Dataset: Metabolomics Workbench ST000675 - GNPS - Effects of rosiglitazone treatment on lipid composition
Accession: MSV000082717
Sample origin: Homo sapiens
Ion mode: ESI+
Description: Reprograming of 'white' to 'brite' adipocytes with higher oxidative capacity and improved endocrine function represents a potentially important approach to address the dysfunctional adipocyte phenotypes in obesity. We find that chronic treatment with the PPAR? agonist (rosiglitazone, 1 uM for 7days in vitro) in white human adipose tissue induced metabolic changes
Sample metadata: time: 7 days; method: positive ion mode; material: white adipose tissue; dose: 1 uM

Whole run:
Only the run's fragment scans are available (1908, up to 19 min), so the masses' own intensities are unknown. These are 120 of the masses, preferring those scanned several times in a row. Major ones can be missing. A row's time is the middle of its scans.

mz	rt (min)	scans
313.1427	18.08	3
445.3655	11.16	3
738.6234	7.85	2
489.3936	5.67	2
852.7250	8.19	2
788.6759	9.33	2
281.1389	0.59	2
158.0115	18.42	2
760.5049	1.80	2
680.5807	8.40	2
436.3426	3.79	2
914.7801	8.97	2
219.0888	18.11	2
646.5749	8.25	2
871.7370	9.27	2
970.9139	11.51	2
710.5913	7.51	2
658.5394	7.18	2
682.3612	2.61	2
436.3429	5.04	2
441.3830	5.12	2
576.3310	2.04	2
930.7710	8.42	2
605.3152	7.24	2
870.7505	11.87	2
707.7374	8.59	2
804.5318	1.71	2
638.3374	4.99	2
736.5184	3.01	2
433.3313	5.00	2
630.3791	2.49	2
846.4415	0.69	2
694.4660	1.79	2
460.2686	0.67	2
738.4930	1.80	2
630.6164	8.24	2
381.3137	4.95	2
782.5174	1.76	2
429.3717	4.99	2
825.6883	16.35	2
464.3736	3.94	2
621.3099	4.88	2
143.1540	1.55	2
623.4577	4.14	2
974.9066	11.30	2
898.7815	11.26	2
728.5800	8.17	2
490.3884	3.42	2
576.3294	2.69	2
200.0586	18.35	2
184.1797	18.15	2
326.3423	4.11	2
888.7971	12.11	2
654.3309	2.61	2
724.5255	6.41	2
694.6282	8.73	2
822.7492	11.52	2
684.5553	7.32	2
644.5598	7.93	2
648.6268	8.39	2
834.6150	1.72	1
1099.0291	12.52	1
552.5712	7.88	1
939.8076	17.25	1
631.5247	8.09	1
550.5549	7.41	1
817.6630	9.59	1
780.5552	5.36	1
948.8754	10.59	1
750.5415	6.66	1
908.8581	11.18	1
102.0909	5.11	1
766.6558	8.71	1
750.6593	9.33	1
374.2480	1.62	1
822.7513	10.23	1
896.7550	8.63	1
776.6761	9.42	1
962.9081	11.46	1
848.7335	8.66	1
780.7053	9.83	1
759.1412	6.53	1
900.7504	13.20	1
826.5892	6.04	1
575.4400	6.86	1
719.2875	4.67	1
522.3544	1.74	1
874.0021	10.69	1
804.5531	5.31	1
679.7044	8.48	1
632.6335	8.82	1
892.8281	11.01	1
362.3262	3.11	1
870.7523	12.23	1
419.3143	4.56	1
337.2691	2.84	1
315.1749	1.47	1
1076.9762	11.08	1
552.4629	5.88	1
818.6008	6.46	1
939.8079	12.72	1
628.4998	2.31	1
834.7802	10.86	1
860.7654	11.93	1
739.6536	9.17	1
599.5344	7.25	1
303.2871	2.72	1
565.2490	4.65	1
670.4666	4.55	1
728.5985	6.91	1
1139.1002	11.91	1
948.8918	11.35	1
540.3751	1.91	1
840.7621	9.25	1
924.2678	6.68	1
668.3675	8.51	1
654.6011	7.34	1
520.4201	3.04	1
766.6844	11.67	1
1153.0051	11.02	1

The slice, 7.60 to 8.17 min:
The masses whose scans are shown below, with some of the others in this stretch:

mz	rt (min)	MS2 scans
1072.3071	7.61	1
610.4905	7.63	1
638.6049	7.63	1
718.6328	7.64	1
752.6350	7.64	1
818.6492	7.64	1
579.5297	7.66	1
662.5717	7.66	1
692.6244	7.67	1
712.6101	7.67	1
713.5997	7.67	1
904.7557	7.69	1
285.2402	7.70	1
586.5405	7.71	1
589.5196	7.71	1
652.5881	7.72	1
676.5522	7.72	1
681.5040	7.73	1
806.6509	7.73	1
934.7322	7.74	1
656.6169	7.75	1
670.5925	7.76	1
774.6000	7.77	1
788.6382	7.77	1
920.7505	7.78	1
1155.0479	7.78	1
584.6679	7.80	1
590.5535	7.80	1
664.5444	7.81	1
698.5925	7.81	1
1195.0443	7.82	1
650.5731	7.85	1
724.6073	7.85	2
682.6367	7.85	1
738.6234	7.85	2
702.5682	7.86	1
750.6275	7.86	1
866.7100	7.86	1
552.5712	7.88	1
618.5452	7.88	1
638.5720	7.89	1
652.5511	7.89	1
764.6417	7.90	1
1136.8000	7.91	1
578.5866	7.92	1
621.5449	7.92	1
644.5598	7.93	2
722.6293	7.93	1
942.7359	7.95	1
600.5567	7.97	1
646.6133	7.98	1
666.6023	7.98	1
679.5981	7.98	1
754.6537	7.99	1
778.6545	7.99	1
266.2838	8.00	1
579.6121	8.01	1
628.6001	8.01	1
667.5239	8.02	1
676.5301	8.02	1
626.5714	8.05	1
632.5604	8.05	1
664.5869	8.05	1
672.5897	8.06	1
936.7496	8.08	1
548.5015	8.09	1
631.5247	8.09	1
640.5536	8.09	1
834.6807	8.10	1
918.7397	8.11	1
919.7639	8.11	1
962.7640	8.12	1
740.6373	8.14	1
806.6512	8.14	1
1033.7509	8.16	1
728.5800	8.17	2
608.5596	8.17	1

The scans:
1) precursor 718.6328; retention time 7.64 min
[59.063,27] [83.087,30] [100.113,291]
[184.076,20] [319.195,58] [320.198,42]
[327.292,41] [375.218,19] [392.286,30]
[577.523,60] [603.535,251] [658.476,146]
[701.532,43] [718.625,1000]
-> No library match. No formula scored well. Low-mass fragments fit 100.113 C6H14N+, 83.087 C6H11+.

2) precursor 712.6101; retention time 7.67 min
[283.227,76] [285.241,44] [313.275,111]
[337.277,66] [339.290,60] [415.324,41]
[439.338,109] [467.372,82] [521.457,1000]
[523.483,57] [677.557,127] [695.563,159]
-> Best ion formula, uncertain: C42H82NO7+.
Peak formulas, by exact mass:
  283.227 = C17H31O3+
  285.241 = C17H33O3+
  313.275 = C19H37O3+
  339.290 = C21H39O3+
  467.372 = C28H51O5+
  521.457 = C33H61O4+

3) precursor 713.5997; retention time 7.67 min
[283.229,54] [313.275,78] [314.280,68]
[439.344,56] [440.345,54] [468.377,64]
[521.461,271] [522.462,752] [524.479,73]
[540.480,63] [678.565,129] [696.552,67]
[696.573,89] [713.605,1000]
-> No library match. No formula scored well. Mass differences fit NH3 to 696.573, H2O + NH3 to 678.565.

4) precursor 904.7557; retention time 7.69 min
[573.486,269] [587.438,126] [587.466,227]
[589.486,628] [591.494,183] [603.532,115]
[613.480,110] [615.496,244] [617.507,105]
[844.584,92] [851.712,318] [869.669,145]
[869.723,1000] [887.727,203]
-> Best ion formula, uncertain: C55H102NO8+.
Peak formulas, by exact mass:
  573.486 = C37H65O4+
  587.466 = C37H63O5+
  589.486 = C37H65O5+
  603.532 = C39H71O4+
  615.496 = C39H67O5+
  851.712 = C55H95O6+ (loss of 2 H2O + NH3)
  869.723 = C55H97O7+ (loss of H2O + NH3)

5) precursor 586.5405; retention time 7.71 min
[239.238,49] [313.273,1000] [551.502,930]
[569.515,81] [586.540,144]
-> Fragments are those of a diacylglycerol. Mass fits DG 16:0_16:0, C35H68O5, as [M+NH4]+. Branching and the place of the chain on the backbone are not determined.
Peak formulas, by exact mass:
  239.238 = C16H31O+
  313.273 = C19H37O3+
  551.502 = C35H67O4+ (loss of H2O + NH3)
  569.515 = C35H69O5+ (loss of NH3)
  586.540 = C35H72NO5+ precursor

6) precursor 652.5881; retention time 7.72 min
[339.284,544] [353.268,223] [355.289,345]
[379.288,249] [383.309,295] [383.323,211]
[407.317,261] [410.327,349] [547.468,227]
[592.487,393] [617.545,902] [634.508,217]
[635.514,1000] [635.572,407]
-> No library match. No formula scored well.

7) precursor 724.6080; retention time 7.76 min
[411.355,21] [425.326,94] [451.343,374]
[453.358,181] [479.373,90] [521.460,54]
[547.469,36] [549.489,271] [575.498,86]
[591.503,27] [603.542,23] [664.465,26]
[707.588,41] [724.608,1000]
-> Best ion formula, uncertain: C43H82NO7+.
Peak formulas, by exact mass:
  425.326 = C25H45O5+
  451.343 = C27H47O5+
  453.358 = C27H49O5+
  479.373 = C29H51O5+
  521.460 = C33H61O4+
  547.469 = C35H63O4+
  549.489 = C35H65O4+
  591.503 = C37H67O5+
  707.588 = C43H79O7+ (loss of NH3)
  724.608 = C43H82NO7+ precursor

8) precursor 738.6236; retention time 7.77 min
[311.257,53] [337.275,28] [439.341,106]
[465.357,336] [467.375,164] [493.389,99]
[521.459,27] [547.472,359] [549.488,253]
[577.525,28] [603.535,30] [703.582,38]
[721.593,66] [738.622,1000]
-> Best ion formula, uncertain: C44H84NO7+.
Peak formulas, by exact mass:
  311.257 = C19H35O3+
  337.275 = C21H37O3+
  439.341 = C26H47O5+
  465.357 = C28H49O5+
  467.375 = C28H51O5+
  493.389 = C30H53O5+
  521.459 = C33H61O4+
  547.472 = C35H63O4+
  549.488 = C35H65O4+
  577.525 = C37H69O4+
  603.535 = C39H71O4+
  703.582 = C44H79O6+ (loss of H2O + NH3)
  721.593 = C44H81O7+ (loss of NH3)
  738.622 = C44H84NO7+ precursor

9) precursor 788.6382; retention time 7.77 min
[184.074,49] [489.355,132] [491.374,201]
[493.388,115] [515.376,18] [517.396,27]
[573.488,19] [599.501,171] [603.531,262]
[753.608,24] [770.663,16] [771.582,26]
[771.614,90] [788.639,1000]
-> Best ion formula, uncertain: C48H86NO7+.
Peak formulas, by exact mass:
  489.355 = C30H49O5+
  491.374 = C30H51O5+
  493.388 = C30H53O5+
  515.376 = C32H51O5+
  573.488 = C37H65O4+
  599.501 = C39H67O4+
  603.531 = C39H71O4+
  753.608 = C48H81O6+ (loss of H2O + NH3)
  771.614 = C48H83O7+ (loss of NH3)
  788.639 = C48H86NO7+ precursor

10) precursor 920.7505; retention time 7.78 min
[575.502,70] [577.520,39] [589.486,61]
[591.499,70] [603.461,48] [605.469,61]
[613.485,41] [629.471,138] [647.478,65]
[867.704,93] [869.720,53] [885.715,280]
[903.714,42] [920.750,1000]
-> Best ion formula, uncertain: C55H102NO9+. Class: Glycerolipids.
Peak formulas, by exact mass:
  575.502 = C37H67O4+
  577.520 = C37H69O4+
  589.486 = C37H65O5+
  591.499 = C37H67O5+
  603.461 = C37H63O6+
  867.704 = C55H95O7+ (loss of 2 H2O + NH3)
  885.715 = C55H97O8+ (loss of H2O + NH3)
  920.750 = C55H102NO9+ precursor

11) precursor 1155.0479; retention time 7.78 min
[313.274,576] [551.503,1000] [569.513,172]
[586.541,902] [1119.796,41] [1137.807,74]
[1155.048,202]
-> Comes out with scan 5, and together they fit one molecule, C35H68O5, as [M+NH4]+ there and [2M+NH4]+ here. The ion is then C70H140NO10+.

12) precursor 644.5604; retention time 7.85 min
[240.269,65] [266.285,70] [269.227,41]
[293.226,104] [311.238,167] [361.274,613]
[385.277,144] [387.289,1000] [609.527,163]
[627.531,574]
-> Best ion formula, uncertain: C41H74NO4+.
Peak formulas, by exact mass:
  240.269 = C16H34N+
  266.285 = C18H36N+
  269.227 = C20H29+
  293.226 = C22H29+
  311.238 = C22H31O+
  361.274 = C23H37O3+
  387.289 = C25H39O3+
  609.527 = C41H69O3+ (loss of H2O + NH3)
  627.531 = C41H71O4+ (loss of NH3)

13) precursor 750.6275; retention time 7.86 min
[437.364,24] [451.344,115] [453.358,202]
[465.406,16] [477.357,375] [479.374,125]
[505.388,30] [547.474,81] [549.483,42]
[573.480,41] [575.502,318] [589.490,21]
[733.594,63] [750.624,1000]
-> Best ion formula, uncertain: C45H84NO7+.
Peak formulas, by exact mass:
  437.364 = C27H49O4+
  451.344 = C27H47O5+
  453.358 = C27H49O5+
  477.357 = C29H49O5+
  479.374 = C29H51O5+
  505.388 = C31H53O5+
  547.474 = C35H63O4+
  575.502 = C37H67O4+
  733.594 = C45H81O7+ (loss of NH3)
  750.624 = C45H84NO7+ precursor

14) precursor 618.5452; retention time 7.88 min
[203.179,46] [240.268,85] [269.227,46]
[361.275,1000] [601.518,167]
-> Best ion formula, uncertain: C39H72NO4+.
Peak formulas, by exact mass:
  203.179 = C15H23+
  240.268 = C16H34N+
  269.227 = C20H29+
  361.275 = C23H37O3+
  601.518 = C39H69O4+ (loss of NH3)

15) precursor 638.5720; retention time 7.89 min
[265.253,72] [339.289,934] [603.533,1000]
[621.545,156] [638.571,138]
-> DG 18:1_18:1, C39H72O5, [M+NH4]+; diacylglycerol by its class-specific fragments. Chain lengths come from the fragments; sn-positions and double-bond positions are open.
Peak formulas, by exact mass:
  265.253 = C18H33O+
  339.289 = C21H39O3+
  603.533 = C39H71O4+ (loss of H2O + NH3)
  621.545 = C39H73O5+ (loss of NH3)
  638.571 = C39H76NO5+ precursor

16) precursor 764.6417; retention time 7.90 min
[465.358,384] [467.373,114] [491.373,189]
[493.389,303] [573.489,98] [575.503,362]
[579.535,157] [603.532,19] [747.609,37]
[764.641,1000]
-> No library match. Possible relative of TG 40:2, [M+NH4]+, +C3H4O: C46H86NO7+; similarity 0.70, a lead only. No formula scored well.

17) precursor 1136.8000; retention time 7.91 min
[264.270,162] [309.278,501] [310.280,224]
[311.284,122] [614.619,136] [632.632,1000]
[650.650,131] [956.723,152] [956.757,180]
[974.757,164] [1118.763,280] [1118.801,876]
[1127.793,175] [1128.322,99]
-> C60H114NO18+; most likely C60H113NO18 as [M+H]+. No structure assigned.
Peak formulas, by exact mass:
  264.270 = C18H34N+
  309.278 = C20H37O2+
  632.632 = C42H82NO2+
  650.650 = C42H84NO3+
  974.757 = C54H104NO13+
  1118.801 = C60H112NO17+ (loss of H2O)
Possible structures for C60H113NO18 [M+H]+ (probability):
  CCCCCCCCCCCCCC=CC(O)C(COC1OC(CO)C(OC2OC(CO)C(OC3OC(CO)C(O)C(O)C3O)C(O)C2O)C(O)C1O)NC(=O)CCCCCCCCCCCCCCCCCCCCCCC, p=8%
  CCCCCCCCCCCCCC=CC(O)C(COC1OC(CO)C(O)C(OC2OC(CO)C(O)C(O)C2O)C1OC1OC(CO)C(O)C(O)C1O)NC(=O)CCCCCCCCCCCCCCCCCCCCCCC, p=6%
  CCCCCCCCCCCCCC=CC(O)C(COC1OC(COC2OC(CO)C(OC3OC(CO)C(O)C(O)C3O)C(O)C2O)C(O)C(O)C1O)NC(=O)CCCCCCCCCCCCCCCCCCCCCCC, p=3%
  none of these, p=83%

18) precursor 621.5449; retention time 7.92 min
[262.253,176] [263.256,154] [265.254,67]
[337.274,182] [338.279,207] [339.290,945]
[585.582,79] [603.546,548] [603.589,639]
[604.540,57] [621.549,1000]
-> Appears at about the same time as scan 15, and the two masses fit one molecule, C39H72O5, as [M+NH4]+ there and [M+H]+ here. That would make the ion C39H73O5+.

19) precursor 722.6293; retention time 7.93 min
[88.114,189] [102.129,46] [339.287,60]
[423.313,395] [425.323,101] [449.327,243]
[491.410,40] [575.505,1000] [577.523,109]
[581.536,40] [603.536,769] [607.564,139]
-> C44H84NO6+; most likely C44H80O6 as [M+NH4]+. No structure assigned.
Peak formulas, by exact mass:
  423.313 = C25H43O5+
  425.323 = C25H45O5+
  491.410 = C31H55O4+
  575.505 = C37H67O4+
  577.523 = C37H69O4+
  603.536 = C39H71O4+
  607.564 = C39H75O4+

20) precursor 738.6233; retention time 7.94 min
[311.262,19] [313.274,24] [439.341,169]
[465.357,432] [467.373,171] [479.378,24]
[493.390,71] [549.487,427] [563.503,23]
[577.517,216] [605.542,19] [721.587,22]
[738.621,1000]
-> Best ion formula, uncertain: C44H84NO7+.
Peak formulas, by exact mass:
  313.274 = C19H37O3+
  439.341 = C26H47O5+
  465.357 = C28H49O5+
  467.373 = C28H51O5+
  479.378 = C29H51O5+
  493.390 = C30H53O5+
  549.487 = C35H65O4+
  563.503 = C36H67O4+
  577.517 = C37H69O4+
  738.621 = C44H84NO7+ precursor

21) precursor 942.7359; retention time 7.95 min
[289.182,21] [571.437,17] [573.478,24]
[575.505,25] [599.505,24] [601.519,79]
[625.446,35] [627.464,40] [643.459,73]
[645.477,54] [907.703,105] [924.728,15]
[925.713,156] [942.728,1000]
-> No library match. No formula scored well. Mass differences fit NH3 to 925.713, H2O + NH3 to 907.703.

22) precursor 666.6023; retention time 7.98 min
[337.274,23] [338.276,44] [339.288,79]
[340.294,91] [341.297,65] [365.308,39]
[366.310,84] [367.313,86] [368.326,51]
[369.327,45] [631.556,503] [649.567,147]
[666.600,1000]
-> Ion formula C41H80NO5+; adduct and structure open.

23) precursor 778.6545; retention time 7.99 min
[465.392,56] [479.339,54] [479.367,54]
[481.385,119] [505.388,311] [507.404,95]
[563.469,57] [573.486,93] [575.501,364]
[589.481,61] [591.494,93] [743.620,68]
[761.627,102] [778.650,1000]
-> Best ion formula, uncertain: C47H88NO7+.
Peak formulas, by exact mass:
  465.392 = C29H53O4+
  479.339 = C28H47O6+
  505.388 = C31H53O5+
  507.404 = C31H55O5+
  563.469 = C35H63O5+
  573.486 = C37H65O4+
  575.501 = C37H67O4+
  589.481 = C37H65O5+
  591.494 = C37H67O5+
  743.620 = C47H83O6+ (loss of H2O + NH3)
  761.627 = C47H85O7+ (loss of NH3)
  778.650 = C47H88NO7+ precursor

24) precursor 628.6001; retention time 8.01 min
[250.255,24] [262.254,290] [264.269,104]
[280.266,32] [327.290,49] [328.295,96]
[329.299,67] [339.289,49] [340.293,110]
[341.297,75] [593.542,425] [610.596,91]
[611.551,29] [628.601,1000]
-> Ion formula C42H78NO2+; adduct and structure open. This scan alone may not settle the call.

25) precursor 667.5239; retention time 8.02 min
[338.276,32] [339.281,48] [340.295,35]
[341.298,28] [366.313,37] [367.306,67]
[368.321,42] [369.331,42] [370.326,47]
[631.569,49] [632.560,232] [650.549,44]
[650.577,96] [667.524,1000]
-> Ion formula C41H72NaO5+; adduct and structure open. Another ion of the same compound would help confirm this.

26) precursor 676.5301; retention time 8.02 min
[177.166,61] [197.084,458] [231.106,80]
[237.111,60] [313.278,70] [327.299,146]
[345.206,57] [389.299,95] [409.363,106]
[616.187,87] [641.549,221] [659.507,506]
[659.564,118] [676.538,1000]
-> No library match. No formula scored well. Mass differences fit NH3 to 659.507.

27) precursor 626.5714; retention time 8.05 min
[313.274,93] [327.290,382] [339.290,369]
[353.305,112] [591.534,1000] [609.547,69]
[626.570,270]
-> [M+NH4]+ of DG 17:0_18:1, C38H72O5 (rule-based lipid annotation). Double-bond positions are not determined.
Peak formulas, by exact mass:
  313.274 = C19H37O3+
  327.290 = C20H39O3+
  339.290 = C21H39O3+
  353.305 = C22H41O3+
  591.534 = C38H71O4+ (loss of H2O + NH3)
  609.547 = C38H73O5+ (loss of NH3)
  626.570 = C38H76NO5+ precursor

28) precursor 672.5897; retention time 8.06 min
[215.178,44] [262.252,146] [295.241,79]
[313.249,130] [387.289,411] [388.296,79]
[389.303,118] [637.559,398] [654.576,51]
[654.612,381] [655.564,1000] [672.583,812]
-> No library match. Candidate ion formulas, none certain: C43H78NO4+, score 0.82; C41H79NNaO4+, score 0.17. Under C43H78NO4+: peaks explained: 655.564 C43H75O4+, 637.559 C43H73O3+, 389.303 C25H41O3+, 387.289 C25H39O3+, 295.241 C22H31+, 262.252 C18H32N+, 215.178 C16H23+. Mass differences fit NH3 to 655.564, H2O + NH3 to 637.559.

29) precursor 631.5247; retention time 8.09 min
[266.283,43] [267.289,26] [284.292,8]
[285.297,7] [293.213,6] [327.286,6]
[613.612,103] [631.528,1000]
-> Elutes with scan 27, and the two masses fit one molecule, C38H72O5, as [M+NH4]+ there and [M+Na]+ here. So this ion is probably C38H72NaO5+.

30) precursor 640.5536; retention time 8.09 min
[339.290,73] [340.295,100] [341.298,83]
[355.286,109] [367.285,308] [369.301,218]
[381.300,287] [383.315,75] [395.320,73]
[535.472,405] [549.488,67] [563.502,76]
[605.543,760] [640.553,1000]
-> Best ion formula, uncertain: C38H74NO6+.
Peak formulas, by exact mass:
  339.290 = C21H39O3+
  355.286 = C21H39O4+
  367.285 = C22H39O4+
  369.301 = C22H41O4+
  381.300 = C23H41O4+
  383.315 = C23H43O4+
  395.320 = C24H43O4+
  535.472 = C34H63O4+
  549.488 = C35H65O4+ (loss of C3H9NO2)
  563.502 = C36H67O4+ (loss of C2H7NO2)
  640.553 = C38H74NO6+ precursor

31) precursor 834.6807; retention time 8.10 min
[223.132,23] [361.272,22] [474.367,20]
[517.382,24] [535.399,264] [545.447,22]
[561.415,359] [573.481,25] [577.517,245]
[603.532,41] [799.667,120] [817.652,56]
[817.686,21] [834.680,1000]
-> Best ion formula, uncertain: C50H92NO8+.
Peak formulas, by exact mass:
  223.132 = C13H19O3+
  361.272 = C23H37O3+
  535.399 = C32H55O6+
  561.415 = C34H57O6+
  577.517 = C37H69O4+
  603.532 = C39H71O4+
  817.652 = C50H89O8+ (loss of NH3)
  834.680 = C50H92NO8+ precursor

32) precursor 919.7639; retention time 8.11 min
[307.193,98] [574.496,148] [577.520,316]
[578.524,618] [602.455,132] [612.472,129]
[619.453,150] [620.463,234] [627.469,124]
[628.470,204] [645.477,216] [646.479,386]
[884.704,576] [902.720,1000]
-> Best ion formula, uncertain: C55H103N2O8+. Another ion of the same compound would help confirm this.
Peak formulas, by exact mass:
  307.193 = C18H27O4+
  619.453 = C37H63O7+

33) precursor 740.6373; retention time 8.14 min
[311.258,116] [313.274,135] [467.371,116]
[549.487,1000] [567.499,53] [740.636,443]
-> C44H86NO7+; most likely C44H82O7 as [M+NH4]+. No structure assigned. Class: Glycerolipids.
Peak formulas, by exact mass:
  311.258 = C19H35O3+
  313.274 = C19H37O3+
  467.371 = C28H51O5+
  549.487 = C35H65O4+
  567.499 = C35H67O5+
  740.636 = C44H86NO7+ precursor
Possible structures for C44H82O7 [M+NH4]+ (probability):
  CCCCCCCCCCCCCCCC(=O)OCC(COC(=O)CCCCCCCCCCCCCCC)OC(=O)CC(C)C(C)C(C)C=O, p=14%
  none of these, p=86%

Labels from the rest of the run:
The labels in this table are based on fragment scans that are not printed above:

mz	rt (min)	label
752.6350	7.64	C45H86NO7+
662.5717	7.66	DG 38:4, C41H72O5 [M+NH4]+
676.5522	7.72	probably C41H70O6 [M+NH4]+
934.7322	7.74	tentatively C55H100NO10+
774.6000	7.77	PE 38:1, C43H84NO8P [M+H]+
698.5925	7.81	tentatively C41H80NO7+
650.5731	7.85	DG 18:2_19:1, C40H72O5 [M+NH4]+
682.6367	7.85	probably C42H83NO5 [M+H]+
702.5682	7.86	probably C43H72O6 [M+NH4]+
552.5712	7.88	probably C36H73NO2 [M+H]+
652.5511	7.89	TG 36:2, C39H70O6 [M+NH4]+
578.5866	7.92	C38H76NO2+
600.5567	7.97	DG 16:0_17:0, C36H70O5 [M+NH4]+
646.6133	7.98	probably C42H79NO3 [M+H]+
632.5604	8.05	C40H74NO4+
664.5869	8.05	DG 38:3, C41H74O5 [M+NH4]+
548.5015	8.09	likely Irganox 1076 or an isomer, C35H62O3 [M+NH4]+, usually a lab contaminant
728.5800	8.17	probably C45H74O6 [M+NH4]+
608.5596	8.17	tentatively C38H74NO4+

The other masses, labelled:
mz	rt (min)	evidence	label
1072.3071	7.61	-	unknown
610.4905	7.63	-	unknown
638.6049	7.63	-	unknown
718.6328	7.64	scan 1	unknown
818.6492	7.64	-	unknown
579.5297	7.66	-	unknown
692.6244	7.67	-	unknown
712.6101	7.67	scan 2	tentatively C42H82NO7+
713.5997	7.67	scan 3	unknown
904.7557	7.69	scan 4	tentatively C55H102NO8+
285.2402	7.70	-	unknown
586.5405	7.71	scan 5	DG 16:0_16:0, C35H68O5 [M+NH4]+
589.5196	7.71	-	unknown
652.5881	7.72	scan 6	unknown
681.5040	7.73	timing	probably [M+Na]+ of the molecule that gives 676.5522 (C41H70O6)
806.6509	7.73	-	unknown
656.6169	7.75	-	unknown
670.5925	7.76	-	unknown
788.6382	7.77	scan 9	tentatively C48H86NO7+
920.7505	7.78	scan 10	tentatively C55H102NO9+
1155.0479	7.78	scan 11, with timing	probably [2M+NH4]+ of the molecule that gives 586.5405 (DG 16:0_16:0)
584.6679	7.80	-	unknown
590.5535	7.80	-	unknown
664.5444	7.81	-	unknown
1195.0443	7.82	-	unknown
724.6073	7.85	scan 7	tentatively C43H82NO7+
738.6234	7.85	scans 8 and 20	tentatively C44H84NO7+
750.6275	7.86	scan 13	tentatively C45H84NO7+
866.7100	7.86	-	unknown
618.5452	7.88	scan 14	tentatively C39H72NO4+
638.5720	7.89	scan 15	DG 18:1_18:1, C39H72O5 [M+NH4]+
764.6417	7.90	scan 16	unknown
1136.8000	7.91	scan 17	probably C60H113NO18 [M+H]+
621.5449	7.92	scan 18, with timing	probably [M+H]+ of the molecule that gives 638.5720 (DG 18:1_18:1)
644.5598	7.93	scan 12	tentatively C41H74NO4+
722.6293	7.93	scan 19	probably C44H80O6 [M+NH4]+
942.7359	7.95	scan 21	unknown
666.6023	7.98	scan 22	probably C41H80NO5+
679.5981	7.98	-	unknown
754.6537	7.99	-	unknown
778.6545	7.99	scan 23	tentatively C47H88NO7+
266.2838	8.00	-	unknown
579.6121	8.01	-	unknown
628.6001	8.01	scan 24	probably C42H78NO2+
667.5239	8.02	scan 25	probably C41H72NaO5+
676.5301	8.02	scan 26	unknown
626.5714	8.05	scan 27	DG 17:0_18:1, C38H72O5 [M+NH4]+
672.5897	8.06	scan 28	unknown
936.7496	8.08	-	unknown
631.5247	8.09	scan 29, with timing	probably [M+Na]+ of the molecule that gives 626.5714 (DG 17:0_18:1)
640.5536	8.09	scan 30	tentatively C38H74NO6+
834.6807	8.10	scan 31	tentatively C50H92NO8+
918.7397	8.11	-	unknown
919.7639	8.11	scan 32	tentatively C55H103N2O8+
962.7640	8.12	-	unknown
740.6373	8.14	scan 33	probably C44H82O7 [M+NH4]+
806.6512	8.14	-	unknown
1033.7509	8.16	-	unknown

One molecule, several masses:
- At 7.71 min, 2 masses probably come from one molecule, DG 16:0_16:0 (C35H68O5): 586.5405 [M+NH4]+ and 1155.0479 [2M+NH4]+.
- At 7.72 min, 2 masses probably come from one molecule, C41H70O6: 676.5522 [M+NH4]+ and 681.5040 [M+Na]+.
- At 7.89 min, 2 masses probably come from one molecule, DG 18:1_18:1 (C39H72O5): 638.5720 [M+NH4]+ and 621.5449 [M+H]+.
- At 8.05 min, 2 masses probably come from one molecule, DG 17:0_18:1 (C38H72O5): 626.5714 [M+NH4]+ and 631.5247 [M+Na]+.